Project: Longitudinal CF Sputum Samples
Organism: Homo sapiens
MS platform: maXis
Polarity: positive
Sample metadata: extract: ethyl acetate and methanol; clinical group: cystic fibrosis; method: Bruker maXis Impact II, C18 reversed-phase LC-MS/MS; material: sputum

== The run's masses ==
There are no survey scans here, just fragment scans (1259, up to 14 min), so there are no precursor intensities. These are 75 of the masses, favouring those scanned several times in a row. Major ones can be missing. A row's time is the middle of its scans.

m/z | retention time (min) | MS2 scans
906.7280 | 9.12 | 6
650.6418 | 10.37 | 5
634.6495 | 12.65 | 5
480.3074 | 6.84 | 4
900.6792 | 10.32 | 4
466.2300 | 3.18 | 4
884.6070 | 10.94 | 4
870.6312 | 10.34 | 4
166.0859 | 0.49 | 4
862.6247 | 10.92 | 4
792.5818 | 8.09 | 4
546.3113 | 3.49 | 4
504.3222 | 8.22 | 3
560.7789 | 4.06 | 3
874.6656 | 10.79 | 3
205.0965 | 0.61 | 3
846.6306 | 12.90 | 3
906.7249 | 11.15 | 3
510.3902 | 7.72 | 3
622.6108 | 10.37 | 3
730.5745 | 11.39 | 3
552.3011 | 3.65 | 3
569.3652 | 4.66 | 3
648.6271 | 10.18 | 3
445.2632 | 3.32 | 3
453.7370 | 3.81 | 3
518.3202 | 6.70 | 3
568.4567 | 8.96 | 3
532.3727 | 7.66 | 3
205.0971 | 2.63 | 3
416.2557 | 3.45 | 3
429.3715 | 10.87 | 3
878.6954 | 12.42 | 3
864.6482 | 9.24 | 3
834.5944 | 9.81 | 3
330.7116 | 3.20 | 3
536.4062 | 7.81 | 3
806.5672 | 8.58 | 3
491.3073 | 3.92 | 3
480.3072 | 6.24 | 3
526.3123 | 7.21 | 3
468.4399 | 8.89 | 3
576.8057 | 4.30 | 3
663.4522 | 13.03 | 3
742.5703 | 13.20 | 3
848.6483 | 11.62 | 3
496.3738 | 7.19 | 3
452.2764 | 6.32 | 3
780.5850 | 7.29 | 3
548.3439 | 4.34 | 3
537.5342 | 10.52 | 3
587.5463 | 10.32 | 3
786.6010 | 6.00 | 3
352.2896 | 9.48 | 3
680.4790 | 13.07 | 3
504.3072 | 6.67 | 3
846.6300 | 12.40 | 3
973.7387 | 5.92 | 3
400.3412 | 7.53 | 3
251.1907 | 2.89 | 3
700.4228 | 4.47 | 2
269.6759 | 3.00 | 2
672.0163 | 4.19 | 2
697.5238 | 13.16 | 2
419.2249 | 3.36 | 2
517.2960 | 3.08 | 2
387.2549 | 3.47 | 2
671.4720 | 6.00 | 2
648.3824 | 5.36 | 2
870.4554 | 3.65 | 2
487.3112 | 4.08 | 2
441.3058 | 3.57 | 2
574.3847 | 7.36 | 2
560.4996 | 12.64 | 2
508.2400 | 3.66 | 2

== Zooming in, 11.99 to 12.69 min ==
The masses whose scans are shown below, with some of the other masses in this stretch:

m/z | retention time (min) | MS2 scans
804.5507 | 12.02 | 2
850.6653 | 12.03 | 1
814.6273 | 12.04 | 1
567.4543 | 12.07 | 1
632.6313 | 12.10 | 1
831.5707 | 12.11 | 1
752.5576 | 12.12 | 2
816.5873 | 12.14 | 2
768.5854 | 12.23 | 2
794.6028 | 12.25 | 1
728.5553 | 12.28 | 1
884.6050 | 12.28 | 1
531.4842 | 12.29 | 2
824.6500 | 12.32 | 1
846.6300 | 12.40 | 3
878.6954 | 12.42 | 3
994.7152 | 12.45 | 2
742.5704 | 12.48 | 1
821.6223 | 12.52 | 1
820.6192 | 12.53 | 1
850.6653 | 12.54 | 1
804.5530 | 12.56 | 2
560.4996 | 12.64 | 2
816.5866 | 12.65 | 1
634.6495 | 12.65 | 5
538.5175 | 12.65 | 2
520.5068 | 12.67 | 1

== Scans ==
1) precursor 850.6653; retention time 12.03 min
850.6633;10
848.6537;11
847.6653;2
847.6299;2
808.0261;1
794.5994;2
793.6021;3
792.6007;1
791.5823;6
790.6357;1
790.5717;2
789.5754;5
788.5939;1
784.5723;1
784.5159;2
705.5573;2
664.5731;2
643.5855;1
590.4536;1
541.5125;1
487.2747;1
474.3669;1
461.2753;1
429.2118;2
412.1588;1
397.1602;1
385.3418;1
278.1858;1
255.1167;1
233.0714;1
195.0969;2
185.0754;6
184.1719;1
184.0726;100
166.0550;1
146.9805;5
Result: C50H93NO7P+; most likely C50H92NO7P as [M+H]+. No structure assigned. Confidence 0.74.

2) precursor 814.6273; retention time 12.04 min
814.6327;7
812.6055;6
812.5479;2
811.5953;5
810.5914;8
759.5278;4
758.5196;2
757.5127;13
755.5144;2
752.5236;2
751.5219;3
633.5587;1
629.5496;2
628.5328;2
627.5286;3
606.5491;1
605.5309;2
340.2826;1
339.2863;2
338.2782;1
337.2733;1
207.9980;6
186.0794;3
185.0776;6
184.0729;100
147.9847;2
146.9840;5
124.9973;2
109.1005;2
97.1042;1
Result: Likely the lipid PC 38:2 (C46H88NO8P, [M+H]+). A better scan would help confirm this. Confidence 0.84.
Assigned peaks:
  814.6327 C46H89NO8P+ precursor
  146.9840 C4H4O4P+

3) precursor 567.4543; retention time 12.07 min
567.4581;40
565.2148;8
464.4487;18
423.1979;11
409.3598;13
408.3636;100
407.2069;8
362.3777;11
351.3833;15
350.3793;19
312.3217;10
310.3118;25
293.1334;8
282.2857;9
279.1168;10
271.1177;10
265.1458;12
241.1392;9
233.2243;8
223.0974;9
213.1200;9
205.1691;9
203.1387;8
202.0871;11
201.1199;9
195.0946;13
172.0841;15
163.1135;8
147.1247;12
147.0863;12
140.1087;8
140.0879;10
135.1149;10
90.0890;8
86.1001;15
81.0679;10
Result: C33H63N2O3S+; most likely C33H62N2O3S as [M+H]+. No structure assigned. A better scan would help confirm this. Confidence 0.72.
Assigned peaks:
  567.4581 C33H63N2O3S+ precursor
  409.3598 C25H49N2S+
  408.3636 C26H50NS+
  362.3777 C25H48N+
  350.3793 C24H48N+
  310.3118 C20H40NO+
  205.1691 C13H21N2+
  203.1387 C9H19N2O3+
  202.0871 C12H12NO2+
  195.0946 C10H15N2S+

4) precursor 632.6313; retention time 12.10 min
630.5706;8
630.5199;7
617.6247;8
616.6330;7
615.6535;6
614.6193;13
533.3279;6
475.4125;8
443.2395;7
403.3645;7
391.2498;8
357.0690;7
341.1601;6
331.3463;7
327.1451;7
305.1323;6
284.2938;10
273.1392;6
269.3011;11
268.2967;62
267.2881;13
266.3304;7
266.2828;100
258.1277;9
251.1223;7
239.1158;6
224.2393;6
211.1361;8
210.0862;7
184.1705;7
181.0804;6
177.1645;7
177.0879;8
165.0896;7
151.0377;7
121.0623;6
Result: Composition C42H82NO2+; not identified further. Confidence 0.94.
Assigned peaks:
  284.2938 C18H38NO+
  266.2828 C18H36N+
  177.1645 C13H21+
Possible structures for C42H81NO2 [M+H]+ (probability):
  N-[(E,2S,3R)-3-hydroxyoctadec-4-en-2-yl]tetracos-15-enamide, CCCCCCCCC=CCCCCCCCCCCCCCC(=O)NC(C)C(O)C=CCCCCCCCCCCCCC (0.09)
  none of these (0.91)

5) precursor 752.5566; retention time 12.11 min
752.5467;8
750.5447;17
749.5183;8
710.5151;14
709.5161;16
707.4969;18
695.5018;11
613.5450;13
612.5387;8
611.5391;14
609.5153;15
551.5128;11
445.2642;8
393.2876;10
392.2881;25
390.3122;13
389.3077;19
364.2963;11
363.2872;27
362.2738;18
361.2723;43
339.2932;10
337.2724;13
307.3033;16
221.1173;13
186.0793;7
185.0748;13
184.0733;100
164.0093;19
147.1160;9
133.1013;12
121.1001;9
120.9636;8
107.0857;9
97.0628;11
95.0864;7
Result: Ion formula probably C43H79NO7P+. Confidence 0.75. Class: Glycerophospholipids.
Assigned peaks:
  710.5151 C40H73NO7P+ (C3H6 lost)
  709.5161 C41H74O7P+ (C2H5N lost)
  707.4969 C41H72O7P+ (C2H7N lost)
  695.5018 C40H72O7P+ (C3H7N lost)
  611.5391 C41H71O3+
  393.2876 C23H39NO4+•
  390.3122 C21H45NO3P+
  389.3077 C28H39N+•
  364.2963 C19H43NO3P+
  363.2872 C23H39O3+
  361.2723 C23H37O3+
  339.2932 C24H37N+•
  337.2724 C21H37O3+
  221.1173 C13H17O3+
  147.1160 C11H15+
  133.1013 C10H13+
  121.1001 C9H13+
  107.0857 C8H11+
  95.0864 C7H11+

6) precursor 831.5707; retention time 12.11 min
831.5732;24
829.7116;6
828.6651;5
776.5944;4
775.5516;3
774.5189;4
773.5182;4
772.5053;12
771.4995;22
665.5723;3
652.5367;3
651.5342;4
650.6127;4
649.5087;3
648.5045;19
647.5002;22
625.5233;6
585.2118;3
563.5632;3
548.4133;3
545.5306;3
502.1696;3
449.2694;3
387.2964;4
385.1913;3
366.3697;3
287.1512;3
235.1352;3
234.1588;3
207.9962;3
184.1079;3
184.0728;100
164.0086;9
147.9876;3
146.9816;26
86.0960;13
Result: Ion formula probably C46H82NNaO8P+. Confidence 0.87. Class: Glycerophospholipids. What was isolated is the M+1 isotope of that ion.

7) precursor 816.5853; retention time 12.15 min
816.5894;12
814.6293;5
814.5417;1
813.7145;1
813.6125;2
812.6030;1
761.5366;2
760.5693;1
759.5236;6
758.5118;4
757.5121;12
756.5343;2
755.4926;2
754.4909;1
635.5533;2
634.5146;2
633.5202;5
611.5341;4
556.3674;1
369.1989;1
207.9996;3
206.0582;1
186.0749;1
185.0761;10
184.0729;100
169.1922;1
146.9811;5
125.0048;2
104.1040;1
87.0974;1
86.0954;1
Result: Ion formula probably C46H84NNaO7P+. Confidence 0.85. Class: Glycerophospholipids.
Assigned peaks:
  816.5894 C46H84NNaO7P+ precursor
  758.5118 C42H74NNaO7P+ (C4H10 lost)
  757.5121 C43H75NaO7P+ (C3H9N lost)
  146.9811 C2H5NaO4P+

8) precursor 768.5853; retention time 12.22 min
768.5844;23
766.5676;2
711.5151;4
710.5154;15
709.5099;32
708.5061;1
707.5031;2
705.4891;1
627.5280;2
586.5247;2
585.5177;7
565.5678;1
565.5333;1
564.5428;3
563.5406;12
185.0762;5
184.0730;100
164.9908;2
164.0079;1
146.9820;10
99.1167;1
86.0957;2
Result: Ion formula probably C44H83NO7P+. A better scan would help confirm this. Confidence 0.66.
Assigned peaks:
  768.5844 C44H83NO7P+ precursor
  563.5406 C37H71O3+

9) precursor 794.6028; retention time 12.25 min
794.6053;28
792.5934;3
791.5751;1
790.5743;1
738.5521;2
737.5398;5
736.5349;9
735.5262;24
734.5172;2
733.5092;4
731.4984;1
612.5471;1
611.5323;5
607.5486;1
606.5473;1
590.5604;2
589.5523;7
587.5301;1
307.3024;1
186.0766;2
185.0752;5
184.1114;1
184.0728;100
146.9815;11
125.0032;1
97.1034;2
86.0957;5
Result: Likely the lipid PC O-38:5 (C46H84NO7P, [M+H]+). A better scan would help confirm this. Confidence 0.74.
Assigned peaks:
  794.6053 C46H85NO7P+ precursor
  589.5523 C39H73O3+
  86.0957 C5H12N+

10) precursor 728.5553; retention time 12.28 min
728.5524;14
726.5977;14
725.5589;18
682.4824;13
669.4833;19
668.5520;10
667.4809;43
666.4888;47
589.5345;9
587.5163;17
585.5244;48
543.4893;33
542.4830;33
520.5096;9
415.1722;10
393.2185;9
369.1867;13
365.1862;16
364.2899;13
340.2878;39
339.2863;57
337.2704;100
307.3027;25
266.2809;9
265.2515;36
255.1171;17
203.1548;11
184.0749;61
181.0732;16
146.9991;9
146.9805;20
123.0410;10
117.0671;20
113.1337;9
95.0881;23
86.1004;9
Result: Ion formula probably C41H79NO7P+. Confidence 0.58.
Assigned peaks:
  728.5524 C41H79NO7P+ precursor
  669.4833 C38H70O7P+ (C3H9N lost)
  666.4888 C38H69NO6P+
  587.5163 C35H72O4P+
  585.5244 C39H69O3+
  520.5096 C34H66NO2+
  393.2185 C22H34O4P+
  365.1862 C20H30O4P+
  265.2515 C18H33O+
  255.1171 C20H15+
  181.0732 C9H11NO3+•

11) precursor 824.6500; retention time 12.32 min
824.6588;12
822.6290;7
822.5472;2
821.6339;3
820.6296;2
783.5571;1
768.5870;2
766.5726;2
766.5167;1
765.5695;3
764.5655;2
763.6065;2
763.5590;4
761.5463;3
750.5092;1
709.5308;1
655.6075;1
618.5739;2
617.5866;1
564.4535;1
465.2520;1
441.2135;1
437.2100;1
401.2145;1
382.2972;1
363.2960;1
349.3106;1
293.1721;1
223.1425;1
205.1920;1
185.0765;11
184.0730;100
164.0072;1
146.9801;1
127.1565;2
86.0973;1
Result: Lipid: PC O-40:4 (C48H90NO7P, [M+H]+).

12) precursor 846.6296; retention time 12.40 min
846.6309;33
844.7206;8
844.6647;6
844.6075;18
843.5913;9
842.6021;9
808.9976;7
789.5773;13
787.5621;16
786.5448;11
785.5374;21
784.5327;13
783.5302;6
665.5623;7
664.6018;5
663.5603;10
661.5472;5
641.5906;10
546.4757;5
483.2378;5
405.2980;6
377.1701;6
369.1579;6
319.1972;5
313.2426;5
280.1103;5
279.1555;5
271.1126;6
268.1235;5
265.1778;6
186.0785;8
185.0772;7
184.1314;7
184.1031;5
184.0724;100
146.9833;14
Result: Elutes with scan 11, and the two masses fit one molecule, C48H90NO7P, as [M+H]+ there and [M+Na]+ here. That would make the ion C48H90NNaO7P+.
Assigned peaks:
  846.6309 C48H90NNaO7P+ precursor
  789.5773 C45H83NaO7P+ (C3H7N lost)
  787.5621 C45H81NaO7P+ (C3H9N lost)
  641.5906 C46H75N+•
  279.1555 C14H24NaO4+
  271.1126 C20H15O+
  265.1778 C14H26NaO3+
  184.1314 C8H19NNaO2+
  146.9833 C4H4O4P+

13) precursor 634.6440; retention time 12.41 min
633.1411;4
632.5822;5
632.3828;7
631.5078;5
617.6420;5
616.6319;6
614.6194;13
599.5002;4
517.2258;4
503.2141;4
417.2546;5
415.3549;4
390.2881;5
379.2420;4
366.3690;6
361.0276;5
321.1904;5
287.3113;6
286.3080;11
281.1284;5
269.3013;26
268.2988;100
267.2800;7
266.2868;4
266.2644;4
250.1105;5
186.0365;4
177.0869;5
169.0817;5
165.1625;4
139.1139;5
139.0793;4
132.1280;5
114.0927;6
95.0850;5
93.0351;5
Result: Ion formula probably C42H84NO2+. A better scan would help confirm this. Confidence 0.89.
Assigned peaks:
  268.2988 C18H38N+
  95.0850 C7H11+

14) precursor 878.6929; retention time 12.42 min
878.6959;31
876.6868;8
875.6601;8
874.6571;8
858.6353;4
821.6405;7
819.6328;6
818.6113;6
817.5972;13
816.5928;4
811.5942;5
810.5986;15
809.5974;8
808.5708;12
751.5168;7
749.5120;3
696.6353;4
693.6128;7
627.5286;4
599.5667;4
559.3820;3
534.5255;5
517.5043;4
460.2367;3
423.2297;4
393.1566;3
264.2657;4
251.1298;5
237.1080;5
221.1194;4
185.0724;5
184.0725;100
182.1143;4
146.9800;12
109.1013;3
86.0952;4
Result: Tentatively the lipid PC O-44:5 (C52H96NO7P, [M+H]+). A better scan would help confirm this. Confidence 0.69.
Assigned peaks:
  878.6959 C52H97NO7P+ precursor
  821.6405 C49H90O7P+ (C3H7N lost)
  693.6128 C40H86O6P+
  534.5255 C35H68NO2+

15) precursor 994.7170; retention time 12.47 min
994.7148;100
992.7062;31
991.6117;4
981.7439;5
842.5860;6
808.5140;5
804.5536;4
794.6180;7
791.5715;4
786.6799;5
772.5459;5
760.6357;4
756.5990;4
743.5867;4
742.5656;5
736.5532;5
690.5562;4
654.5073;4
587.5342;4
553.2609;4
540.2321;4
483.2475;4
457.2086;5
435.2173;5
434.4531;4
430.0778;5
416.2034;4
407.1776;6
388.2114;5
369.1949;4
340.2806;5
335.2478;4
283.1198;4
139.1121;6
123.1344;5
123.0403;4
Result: Ion formula probably C54H101NNaO13+. Another ion of the same compound would help confirm this. Confidence 0.89.
Assigned peaks:
  994.7148 C54H101NNaO13+ precursor
  808.5140 C42H75NNaO12+
  786.6799 C46H92NO8+
  760.6357 C51H84O4+•
  742.5656 C38H80NO12+
  736.5532 C39H78NO11+
  654.5073 C39H69NNaO5+
  587.5342 C37H72NaO3+
  553.2609 C26H42NaO11+
  388.2114 C22H30NO5+
  369.1949 C22H27NO4+•
  340.2806 C18H39NNaO3+
  283.1198 C17H17NO3+•
  139.1121 C9H15O+

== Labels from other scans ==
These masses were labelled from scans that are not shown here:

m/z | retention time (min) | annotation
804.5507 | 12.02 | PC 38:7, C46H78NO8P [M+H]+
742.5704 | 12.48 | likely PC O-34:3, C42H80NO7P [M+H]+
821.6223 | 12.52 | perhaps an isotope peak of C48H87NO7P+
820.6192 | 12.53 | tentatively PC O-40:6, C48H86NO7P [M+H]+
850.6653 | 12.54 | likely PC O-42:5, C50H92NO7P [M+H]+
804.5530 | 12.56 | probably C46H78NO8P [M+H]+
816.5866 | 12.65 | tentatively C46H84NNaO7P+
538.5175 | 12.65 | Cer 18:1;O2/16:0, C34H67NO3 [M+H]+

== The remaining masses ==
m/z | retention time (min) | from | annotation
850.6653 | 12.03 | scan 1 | probably C50H92NO7P [M+H]+
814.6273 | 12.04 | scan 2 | likely PC 38:2, C46H88NO8P [M+H]+
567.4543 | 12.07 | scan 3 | probably C33H62N2O3S [M+H]+
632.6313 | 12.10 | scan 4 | C42H82NO2+
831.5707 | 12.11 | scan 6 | perhaps an isotope peak of C46H82NNaO8P+
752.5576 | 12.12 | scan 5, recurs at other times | tentatively C43H79NO7P+ (perhaps background, or a peak's tail)
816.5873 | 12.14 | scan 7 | tentatively C46H84NNaO7P+
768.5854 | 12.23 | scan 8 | tentatively C44H83NO7P+
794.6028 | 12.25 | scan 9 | likely PC O-38:5, C46H84NO7P [M+H]+
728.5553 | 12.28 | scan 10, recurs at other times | tentatively C41H79NO7P+ (perhaps background, or a peak's tail)
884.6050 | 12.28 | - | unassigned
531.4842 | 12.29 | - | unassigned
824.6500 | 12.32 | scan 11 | PC O-40:4, C48H90NO7P [M+H]+
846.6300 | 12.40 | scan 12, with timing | probably [M+Na]+ of the molecule that gives 824.6500 (PC O-40:4)
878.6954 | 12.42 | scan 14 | tentatively PC O-44:5, C52H96NO7P [M+H]+
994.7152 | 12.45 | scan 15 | tentatively C54H101NNaO13+
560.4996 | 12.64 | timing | probably [M+Na]+ of the molecule that gives 538.5175 (Cer 18:1;O2/16:0)
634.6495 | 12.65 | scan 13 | tentatively C42H84NO2+
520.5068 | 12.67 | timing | probably [M+H-H2O]+ of the molecule that gives 538.5175 (Cer 18:1;O2/16:0)

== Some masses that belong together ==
- At 12.32 min, 2 masses probably come from one molecule, PC O-40:4 (C48H90NO7P): 824.6500 [M+H]+ and 846.6300 [M+Na]+.
- At 12.65 min, 3 masses probably come from one molecule, Cer 18:1;O2/16:0 (C34H67NO3): 538.5175 [M+H]+, 560.4996 [M+Na]+ and 520.5068 [M+H-H2O]+.